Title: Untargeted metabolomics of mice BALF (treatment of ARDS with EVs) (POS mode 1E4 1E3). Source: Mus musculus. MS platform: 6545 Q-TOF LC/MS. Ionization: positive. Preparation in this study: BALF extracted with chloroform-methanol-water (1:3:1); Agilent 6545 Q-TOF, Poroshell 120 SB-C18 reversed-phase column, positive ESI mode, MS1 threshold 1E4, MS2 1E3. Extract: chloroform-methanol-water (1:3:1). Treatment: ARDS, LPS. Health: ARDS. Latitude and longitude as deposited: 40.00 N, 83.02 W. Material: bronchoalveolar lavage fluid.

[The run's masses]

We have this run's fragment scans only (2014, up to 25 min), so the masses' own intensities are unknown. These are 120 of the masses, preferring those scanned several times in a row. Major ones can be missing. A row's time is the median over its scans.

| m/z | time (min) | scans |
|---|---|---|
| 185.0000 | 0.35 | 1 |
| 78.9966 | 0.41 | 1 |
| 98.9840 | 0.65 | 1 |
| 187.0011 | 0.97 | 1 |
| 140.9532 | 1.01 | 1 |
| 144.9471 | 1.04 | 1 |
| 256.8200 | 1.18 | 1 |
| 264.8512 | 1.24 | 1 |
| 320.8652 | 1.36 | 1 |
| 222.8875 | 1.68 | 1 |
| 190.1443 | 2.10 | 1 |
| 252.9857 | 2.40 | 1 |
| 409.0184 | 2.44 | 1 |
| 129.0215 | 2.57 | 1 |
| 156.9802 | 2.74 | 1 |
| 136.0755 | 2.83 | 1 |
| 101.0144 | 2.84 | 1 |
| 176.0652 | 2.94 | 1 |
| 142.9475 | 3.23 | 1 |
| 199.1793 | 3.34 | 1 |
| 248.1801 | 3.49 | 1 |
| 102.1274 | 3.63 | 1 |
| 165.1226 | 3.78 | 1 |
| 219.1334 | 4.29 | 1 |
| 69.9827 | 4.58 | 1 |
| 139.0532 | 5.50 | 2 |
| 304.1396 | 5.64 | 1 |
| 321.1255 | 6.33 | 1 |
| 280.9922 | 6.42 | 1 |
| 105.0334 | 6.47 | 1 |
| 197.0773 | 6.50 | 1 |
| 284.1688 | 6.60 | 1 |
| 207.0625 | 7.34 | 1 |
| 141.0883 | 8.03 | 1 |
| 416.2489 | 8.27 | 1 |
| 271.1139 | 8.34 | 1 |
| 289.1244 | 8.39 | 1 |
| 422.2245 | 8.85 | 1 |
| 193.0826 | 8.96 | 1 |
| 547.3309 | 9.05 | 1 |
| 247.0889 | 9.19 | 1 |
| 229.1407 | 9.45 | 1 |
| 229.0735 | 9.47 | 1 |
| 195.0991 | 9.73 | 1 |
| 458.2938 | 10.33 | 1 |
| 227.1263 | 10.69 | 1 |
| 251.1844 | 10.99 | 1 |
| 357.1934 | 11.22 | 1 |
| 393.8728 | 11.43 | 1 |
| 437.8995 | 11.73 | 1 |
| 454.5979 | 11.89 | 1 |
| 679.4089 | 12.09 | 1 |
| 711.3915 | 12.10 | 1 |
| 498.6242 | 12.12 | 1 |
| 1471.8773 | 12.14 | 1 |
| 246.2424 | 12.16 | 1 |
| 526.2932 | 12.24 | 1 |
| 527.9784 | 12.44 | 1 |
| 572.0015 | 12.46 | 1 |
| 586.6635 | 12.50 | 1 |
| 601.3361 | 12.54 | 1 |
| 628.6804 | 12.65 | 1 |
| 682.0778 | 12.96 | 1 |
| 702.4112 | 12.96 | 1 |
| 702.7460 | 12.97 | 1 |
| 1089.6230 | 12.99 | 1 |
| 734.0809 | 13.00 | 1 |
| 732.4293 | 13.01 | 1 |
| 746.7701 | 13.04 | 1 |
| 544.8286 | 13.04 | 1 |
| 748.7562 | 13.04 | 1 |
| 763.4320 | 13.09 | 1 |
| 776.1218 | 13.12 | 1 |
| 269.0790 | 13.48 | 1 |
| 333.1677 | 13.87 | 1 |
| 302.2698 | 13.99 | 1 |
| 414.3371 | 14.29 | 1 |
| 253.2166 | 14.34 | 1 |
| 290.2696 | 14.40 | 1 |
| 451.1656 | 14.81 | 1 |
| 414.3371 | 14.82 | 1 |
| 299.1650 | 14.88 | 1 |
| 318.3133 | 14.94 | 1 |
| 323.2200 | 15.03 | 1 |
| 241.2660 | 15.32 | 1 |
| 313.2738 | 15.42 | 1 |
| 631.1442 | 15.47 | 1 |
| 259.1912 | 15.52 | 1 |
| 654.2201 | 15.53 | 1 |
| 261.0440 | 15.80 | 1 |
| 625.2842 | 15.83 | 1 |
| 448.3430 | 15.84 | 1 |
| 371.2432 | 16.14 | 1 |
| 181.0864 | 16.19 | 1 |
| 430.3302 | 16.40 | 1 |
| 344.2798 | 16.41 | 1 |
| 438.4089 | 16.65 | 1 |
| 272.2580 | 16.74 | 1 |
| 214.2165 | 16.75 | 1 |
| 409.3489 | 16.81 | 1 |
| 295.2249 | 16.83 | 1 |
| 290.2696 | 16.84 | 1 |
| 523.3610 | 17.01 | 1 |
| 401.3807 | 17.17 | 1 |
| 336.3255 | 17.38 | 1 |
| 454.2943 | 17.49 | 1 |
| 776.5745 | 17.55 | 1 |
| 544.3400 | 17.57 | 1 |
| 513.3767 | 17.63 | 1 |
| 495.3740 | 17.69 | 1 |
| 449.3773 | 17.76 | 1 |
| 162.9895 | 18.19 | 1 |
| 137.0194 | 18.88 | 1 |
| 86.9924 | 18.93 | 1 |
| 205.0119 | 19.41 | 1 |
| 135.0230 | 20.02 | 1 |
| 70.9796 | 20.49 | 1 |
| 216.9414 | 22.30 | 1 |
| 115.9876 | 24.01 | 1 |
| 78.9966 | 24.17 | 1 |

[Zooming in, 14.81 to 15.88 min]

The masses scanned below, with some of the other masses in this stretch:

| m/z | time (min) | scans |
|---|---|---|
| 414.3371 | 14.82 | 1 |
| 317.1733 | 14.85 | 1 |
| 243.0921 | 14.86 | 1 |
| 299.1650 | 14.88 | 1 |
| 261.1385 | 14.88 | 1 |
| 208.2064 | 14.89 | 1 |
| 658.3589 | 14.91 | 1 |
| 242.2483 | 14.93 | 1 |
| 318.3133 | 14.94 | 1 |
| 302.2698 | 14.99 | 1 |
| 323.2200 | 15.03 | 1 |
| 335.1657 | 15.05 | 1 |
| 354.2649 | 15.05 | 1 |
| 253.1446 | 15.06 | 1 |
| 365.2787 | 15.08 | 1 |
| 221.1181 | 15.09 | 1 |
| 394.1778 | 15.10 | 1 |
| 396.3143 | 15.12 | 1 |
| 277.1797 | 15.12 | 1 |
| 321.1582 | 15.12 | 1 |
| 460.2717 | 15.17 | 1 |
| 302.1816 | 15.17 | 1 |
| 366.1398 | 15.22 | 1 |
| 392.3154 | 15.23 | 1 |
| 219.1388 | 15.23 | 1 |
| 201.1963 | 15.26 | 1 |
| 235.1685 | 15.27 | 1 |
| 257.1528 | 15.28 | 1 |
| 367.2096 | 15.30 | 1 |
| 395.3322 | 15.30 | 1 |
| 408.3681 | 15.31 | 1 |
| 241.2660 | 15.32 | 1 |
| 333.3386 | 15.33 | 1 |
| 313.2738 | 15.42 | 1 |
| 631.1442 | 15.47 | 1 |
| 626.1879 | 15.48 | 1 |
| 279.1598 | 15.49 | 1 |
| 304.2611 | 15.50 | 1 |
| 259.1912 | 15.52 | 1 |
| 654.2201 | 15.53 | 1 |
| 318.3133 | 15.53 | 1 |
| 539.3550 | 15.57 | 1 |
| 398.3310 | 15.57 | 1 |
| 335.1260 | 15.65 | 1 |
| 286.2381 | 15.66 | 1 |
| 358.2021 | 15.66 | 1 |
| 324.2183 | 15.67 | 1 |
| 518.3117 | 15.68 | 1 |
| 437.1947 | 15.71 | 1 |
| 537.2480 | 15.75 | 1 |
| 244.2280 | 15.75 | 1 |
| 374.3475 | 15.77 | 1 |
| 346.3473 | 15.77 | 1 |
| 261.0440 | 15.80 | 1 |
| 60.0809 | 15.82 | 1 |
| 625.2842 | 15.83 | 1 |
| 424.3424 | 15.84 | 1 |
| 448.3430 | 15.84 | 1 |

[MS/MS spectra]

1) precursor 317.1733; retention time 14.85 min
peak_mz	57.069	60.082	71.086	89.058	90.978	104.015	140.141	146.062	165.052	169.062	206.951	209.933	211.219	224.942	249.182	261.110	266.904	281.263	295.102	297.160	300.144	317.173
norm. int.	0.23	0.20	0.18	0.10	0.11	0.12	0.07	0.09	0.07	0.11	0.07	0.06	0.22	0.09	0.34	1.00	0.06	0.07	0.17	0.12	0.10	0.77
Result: Tentative composition C19H25O4+. This spectrum alone may not be enough to confirm it.
Peak assignments: 57.069 = C4H9+; 71.086 = C5H11+; 169.062 = C12H9O+ loss of C7H16O3; 261.110 = C15H17O4+ loss of C4H8; 317.173 = C19H25O4+ (precursor)

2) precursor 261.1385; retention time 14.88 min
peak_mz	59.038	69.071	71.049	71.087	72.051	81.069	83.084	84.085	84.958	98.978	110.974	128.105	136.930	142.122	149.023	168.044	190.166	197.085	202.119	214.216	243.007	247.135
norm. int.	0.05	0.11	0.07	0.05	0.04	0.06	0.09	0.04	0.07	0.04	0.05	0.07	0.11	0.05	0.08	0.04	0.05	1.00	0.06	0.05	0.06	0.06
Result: No confident match or formula.

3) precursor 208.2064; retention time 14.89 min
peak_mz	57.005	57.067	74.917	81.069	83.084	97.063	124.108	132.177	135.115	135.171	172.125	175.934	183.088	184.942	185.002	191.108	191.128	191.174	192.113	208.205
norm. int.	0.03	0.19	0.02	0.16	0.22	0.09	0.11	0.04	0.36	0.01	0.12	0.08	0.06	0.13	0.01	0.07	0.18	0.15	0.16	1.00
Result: Tentative composition C14H26N+.

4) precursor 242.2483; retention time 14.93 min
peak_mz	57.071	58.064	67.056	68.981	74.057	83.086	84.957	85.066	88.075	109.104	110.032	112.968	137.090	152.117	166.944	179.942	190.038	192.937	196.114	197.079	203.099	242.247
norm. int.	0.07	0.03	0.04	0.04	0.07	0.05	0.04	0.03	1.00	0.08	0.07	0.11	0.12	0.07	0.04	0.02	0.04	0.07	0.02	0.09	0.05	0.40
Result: C15H32NO+; most likely C15H31NO as [M+H]+. No structure assigned. A better scan would help confirm this.
Peak assignments: 57.071 = C4H9+ loss of C11H23NO; 67.056 = C5H7+; 83.086 = C6H11+ loss of C9H21NO; 88.075 = C4H10NO+ loss of C11H22; 242.247 = C15H32NO+ (precursor)
Structure candidates for C15H31NO [M+H]+, most likely first: 4-undecylmorpholine, CCCCCCCCCCCN1CCOCC1: 0.26; octapinol, CCCC(CCC)CC1CCN(CCO)CC1: 0.03; none of these: 0.71

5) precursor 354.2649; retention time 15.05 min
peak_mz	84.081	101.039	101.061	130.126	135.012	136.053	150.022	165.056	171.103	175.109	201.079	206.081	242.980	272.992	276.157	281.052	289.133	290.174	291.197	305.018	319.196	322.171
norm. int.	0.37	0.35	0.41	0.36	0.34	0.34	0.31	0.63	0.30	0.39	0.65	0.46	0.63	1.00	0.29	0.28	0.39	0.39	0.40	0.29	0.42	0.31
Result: Not annotated.

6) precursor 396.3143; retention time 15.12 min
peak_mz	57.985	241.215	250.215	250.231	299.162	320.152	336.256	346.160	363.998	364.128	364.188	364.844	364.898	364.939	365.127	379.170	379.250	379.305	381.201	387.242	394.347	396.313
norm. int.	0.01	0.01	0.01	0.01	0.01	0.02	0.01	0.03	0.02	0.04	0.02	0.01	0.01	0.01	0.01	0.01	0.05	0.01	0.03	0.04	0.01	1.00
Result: Tentative composition C23H42NO4+. A better scan would help confirm this.

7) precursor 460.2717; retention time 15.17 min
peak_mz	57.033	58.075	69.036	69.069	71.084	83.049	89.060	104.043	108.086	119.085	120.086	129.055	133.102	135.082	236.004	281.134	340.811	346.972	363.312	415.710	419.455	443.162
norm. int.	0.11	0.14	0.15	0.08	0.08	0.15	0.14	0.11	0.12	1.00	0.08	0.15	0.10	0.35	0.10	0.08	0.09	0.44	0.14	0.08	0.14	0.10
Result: Not annotated.

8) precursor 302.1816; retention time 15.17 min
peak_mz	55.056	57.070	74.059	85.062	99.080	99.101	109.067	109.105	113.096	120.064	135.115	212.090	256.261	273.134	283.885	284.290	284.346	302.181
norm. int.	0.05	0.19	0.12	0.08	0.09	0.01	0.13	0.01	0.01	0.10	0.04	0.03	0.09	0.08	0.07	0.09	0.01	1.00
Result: Unassigned.

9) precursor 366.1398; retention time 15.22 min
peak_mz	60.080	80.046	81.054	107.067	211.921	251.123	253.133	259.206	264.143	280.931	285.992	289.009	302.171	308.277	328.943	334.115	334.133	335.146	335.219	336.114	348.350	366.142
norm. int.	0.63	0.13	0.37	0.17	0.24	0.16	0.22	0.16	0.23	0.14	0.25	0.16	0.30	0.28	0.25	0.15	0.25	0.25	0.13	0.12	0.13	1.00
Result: Losses from the precursor: CH4O to 334.115.

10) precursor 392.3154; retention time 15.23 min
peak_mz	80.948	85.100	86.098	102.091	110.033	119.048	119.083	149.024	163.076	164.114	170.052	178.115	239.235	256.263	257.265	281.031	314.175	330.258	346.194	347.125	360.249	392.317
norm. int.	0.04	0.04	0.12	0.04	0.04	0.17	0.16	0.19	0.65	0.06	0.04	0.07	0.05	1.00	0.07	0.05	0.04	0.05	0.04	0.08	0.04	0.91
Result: Tentative composition C24H42NO3+.
Peak assignments: 119.048 = C8H7O+; 149.024 = C8H5O3+; 163.076 = C10H11O2+; 239.235 = C16H31O+ loss of C8H11NO2; 256.263 = C16H34NO+ loss of C8H8O2; 392.317 = C24H42NO3+ (precursor)

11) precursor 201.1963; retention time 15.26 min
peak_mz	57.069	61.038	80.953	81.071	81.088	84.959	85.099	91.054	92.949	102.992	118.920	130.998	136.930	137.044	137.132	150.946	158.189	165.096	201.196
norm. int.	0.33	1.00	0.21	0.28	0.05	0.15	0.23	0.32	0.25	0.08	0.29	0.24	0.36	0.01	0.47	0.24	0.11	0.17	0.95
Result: Losses from the precursor: HNCO to 158.189.

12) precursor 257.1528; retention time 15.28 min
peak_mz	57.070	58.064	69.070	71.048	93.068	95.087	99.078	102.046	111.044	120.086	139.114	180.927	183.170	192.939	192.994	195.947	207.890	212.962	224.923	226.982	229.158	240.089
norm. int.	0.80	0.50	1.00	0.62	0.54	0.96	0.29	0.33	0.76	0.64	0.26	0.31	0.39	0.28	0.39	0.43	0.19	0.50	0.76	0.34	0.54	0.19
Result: Ion formula C15H22NaO2+; adduct and structure open. Another ion of the same compound would help confirm this.

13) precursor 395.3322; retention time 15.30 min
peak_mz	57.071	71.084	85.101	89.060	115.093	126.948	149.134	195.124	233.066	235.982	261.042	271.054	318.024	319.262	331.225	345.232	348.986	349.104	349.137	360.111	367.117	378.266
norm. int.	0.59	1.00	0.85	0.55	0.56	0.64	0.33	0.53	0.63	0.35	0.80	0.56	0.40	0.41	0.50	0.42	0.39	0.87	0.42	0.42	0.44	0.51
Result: Unassigned.

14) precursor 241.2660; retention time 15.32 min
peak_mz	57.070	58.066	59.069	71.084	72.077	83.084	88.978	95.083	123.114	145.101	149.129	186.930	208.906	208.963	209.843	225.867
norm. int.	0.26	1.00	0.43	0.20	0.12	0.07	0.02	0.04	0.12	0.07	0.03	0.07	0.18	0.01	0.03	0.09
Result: No confident match or formula.

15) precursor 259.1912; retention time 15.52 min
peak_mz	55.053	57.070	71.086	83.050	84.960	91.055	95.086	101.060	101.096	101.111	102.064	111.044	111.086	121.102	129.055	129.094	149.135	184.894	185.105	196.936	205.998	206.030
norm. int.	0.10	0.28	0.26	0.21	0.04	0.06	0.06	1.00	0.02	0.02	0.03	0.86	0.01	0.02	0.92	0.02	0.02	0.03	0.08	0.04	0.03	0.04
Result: [M+H]+ of C14H26O4; probably Mono(2-ethylhexyl) adipate, CCCCC(CC)COC(=O)CCCCC(=O)O or a near isomer. Class: Fatty Acyls.
Peak assignments: 55.053 = C4H7+; 57.070 = C4H9+; 71.086 = C5H11+ loss of C9H16O4; 83.050 = C5H7O+ loss of C9H20O3; 91.055 = C7H7+; 95.086 = C7H11+ loss of C7H16O4; 101.060 = C5H9O2+ loss of C9H18O2; 111.044 = C6H7O2+; 129.055 = C6H9O3+ loss of C8H18O
Structure candidates for C14H26O4 [M+H]+, most likely first: Mono(2-ethylhexyl) adipate, CCCCC(CC)COC(=O)CCCCC(=O)O: 0.39; Diisobutyl adipate, CC(C)COC(=O)CCCCC(=O)OCC(C)C: 0.04; none of these: 0.57

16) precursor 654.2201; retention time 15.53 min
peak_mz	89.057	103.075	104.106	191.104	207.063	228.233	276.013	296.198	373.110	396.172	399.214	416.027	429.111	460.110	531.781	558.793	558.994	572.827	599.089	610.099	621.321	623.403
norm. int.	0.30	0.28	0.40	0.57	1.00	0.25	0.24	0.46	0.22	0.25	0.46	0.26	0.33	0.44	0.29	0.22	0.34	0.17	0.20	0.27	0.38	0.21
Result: Formula candidates: C26H40NO18+, score 0.20.

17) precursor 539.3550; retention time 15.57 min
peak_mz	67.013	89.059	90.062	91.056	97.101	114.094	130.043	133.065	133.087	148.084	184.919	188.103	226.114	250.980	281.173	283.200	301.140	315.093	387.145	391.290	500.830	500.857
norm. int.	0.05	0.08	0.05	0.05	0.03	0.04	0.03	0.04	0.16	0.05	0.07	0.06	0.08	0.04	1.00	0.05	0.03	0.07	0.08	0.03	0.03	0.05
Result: Appears at about the same time as scan 15, and the two masses fit one molecule, C14H26O4, as [M+H]+ there and [2M+Na]+ here. [2M+Na]+ of C14H26O4; probably Mono(2-ethylhexyl) adipate, CCCCC(CC)COC(=O)CCCCC(=O)O or a near isomer. Class: Fatty Acyls. Another ion of the same compound would help confirm this.
Peak assignments: 91.056 = C7H7+; 133.065 = C9H9O+

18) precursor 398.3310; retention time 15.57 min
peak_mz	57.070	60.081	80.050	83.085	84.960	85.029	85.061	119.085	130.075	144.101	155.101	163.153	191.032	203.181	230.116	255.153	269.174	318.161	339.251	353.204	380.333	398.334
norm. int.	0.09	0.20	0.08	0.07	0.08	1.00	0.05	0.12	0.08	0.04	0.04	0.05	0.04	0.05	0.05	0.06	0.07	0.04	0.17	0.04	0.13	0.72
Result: Unassigned.

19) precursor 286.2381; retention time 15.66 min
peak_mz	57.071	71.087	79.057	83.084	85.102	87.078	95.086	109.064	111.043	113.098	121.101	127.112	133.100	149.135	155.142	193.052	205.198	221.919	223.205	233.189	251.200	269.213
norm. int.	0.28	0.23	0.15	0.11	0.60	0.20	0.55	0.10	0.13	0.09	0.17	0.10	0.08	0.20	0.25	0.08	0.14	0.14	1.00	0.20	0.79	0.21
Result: C16H32NO3+; most likely C16H28O3 as [M+NH4]+. No structure assigned.
Peak assignments: 57.071 = C4H9+; 71.087 = C5H11+; 83.084 = C6H11+; 85.102 = C6H13+; 95.086 = C7H11+ loss of C9H21NO3; 109.064 = C7H9O+; 111.043 = C6H7O2+; 121.101 = C9H13+; 127.112 = C8H15O+ loss of C8H17NO2; 133.100 = C10H13+; 155.142 = C10H19O+ loss of C6H13NO2; 223.205 = C15H27O+ loss of CH5NO2; 233.189 = C16H25O+ loss of 2 H2O + NH3; 251.200 = C16H27O2+ loss of H2O + NH3

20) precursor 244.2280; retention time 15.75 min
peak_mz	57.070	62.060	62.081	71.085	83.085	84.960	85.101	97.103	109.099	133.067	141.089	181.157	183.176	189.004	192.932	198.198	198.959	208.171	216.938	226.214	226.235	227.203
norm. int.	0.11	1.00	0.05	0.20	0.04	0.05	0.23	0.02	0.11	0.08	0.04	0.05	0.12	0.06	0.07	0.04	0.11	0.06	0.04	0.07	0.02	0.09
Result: Fragments are those of a N-acylethanolamine. Mass fits NAE 12:0, C14H29NO2, as [M+H]+.
Peak assignments: 57.070 = C4H9+ loss of C10H21NO2; 62.060 = C2H8NO+ loss of C12H22O; 71.085 = C5H11+ loss of C9H19NO2; 83.085 = C6H11+ loss of C8H19NO2; 85.101 = C6H13+ loss of C8H17NO2; 181.157 = C12H21O+; 183.176 = C12H23O+ loss of C2H7NO; 226.214 = C14H28NO+ loss of H2O

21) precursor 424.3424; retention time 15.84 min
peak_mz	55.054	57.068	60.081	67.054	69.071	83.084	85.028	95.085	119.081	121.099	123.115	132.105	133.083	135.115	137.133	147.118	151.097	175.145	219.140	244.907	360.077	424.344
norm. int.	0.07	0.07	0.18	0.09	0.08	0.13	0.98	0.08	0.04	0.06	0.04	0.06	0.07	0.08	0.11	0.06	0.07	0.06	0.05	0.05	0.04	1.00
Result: Ion formula C25H46NO4+; adduct and structure open. Class: Fatty Acyls.
Peak assignments: 55.054 = C4H7+; 60.081 = C3H10N+; 67.054 = C5H7+; 69.071 = C5H9+; 83.084 = C6H11+; 85.028 = C4H5O2+; 95.085 = C7H11+; 123.115 = C9H15+; 135.115 = C10H15+; 137.133 = C10H17+; 147.118 = C11H15+; 151.097 = C6H15O4+; 424.344 = C25H46NO4+ (precursor)

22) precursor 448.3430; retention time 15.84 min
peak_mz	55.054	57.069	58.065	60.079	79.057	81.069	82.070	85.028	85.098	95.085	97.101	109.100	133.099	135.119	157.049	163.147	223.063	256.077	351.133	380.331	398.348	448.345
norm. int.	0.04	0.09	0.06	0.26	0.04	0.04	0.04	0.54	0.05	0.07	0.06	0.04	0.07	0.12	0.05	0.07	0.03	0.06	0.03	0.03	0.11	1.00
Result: C27H45NO4, [M+H]+: CAR 20:4 or an isomer (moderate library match). Belongs to acylcarnitine.
Peak assignments: 55.054 = C4H7+; 57.069 = C4H9+; 60.079 = C3H10N+; 81.069 = C6H9+; 85.028 = C4H5O2+; 95.085 = C7H11+; 97.101 = C7H13+; 109.100 = C8H13+; 157.049 = C7H9O4+; 163.147 = C12H19+; 448.345 = C27H46NO4+ (precursor)

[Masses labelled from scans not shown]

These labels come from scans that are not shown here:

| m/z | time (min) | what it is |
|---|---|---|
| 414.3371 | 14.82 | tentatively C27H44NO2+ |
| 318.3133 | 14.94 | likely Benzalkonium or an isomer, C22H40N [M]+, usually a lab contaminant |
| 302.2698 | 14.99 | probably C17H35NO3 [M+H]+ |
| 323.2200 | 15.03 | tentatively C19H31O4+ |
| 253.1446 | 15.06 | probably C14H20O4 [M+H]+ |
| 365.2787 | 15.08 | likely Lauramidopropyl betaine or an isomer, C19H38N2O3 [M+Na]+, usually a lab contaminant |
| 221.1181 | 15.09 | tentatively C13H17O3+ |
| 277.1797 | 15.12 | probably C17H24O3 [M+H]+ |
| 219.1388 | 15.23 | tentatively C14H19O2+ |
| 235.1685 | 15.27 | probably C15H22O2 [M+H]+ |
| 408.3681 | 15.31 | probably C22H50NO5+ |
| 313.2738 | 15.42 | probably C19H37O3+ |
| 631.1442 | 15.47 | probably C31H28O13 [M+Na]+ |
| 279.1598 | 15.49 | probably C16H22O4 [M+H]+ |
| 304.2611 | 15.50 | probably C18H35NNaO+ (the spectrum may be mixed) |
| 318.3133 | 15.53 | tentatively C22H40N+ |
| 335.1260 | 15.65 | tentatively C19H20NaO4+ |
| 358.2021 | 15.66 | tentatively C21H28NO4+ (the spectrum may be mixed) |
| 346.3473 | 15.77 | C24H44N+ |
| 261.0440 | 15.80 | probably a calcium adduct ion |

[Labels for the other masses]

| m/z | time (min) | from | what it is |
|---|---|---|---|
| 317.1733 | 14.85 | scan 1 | tentatively C19H25O4+ |
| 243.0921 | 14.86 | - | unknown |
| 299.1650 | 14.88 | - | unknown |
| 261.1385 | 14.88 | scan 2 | unknown |
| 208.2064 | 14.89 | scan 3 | tentatively C14H26N+ |
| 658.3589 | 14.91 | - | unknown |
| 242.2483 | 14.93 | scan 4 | probably C15H31NO [M+H]+ |
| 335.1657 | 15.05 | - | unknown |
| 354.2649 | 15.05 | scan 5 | unknown |
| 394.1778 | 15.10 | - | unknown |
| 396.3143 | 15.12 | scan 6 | tentatively C23H42NO4+ |
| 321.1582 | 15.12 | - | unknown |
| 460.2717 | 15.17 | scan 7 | unknown |
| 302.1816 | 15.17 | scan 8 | unknown |
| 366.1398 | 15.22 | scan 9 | unknown |
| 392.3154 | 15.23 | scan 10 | tentatively C24H42NO3+ |
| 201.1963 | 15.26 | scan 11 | unknown |
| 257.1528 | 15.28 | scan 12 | probably C15H22NaO2+ |
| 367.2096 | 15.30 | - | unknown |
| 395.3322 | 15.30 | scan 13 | unknown |
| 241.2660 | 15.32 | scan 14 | unknown |
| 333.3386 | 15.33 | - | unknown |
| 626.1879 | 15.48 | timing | probably [M+NH4]+ of the molecule that gives 631.1442 (C31H28O13) |
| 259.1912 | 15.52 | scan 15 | likely Mono(2-ethylhexyl) adipate or an isomer, C14H26O4 [M+H]+, usually a lab contaminant |
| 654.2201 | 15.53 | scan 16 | unknown |
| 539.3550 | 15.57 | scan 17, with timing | probably [2M+Na]+ of the molecule that gives 259.1912 (likely Mono(2-ethylhexyl) adipate or an isomer), usually a lab contaminant |
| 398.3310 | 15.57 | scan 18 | unknown |
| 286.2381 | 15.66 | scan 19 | probably C16H28O3 [M+NH4]+ |
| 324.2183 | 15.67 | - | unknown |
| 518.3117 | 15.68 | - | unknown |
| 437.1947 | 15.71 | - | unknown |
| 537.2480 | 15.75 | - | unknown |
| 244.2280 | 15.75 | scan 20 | NAE 12:0, C14H29NO2 [M+H]+ |
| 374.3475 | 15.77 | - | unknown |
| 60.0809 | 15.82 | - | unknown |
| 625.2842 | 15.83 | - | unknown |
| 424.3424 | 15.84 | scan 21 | C25H46NO4+ |
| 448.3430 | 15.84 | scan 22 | tentatively CAR 20:4 or an isomer, C27H45NO4 [M+H]+ |

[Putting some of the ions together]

- At 15.47 min, 2 masses probably come from one molecule, C31H28O13: 631.1442 [M+Na]+ and 626.1879 [M+NH4]+.
- At 15.52 min, 2 masses probably come from one molecule, likely Mono(2-ethylhexyl) adipate or an isomer (C14H26O4), usually a lab contaminant: 259.1912 [M+H]+ and 539.3550 [2M+Na]+.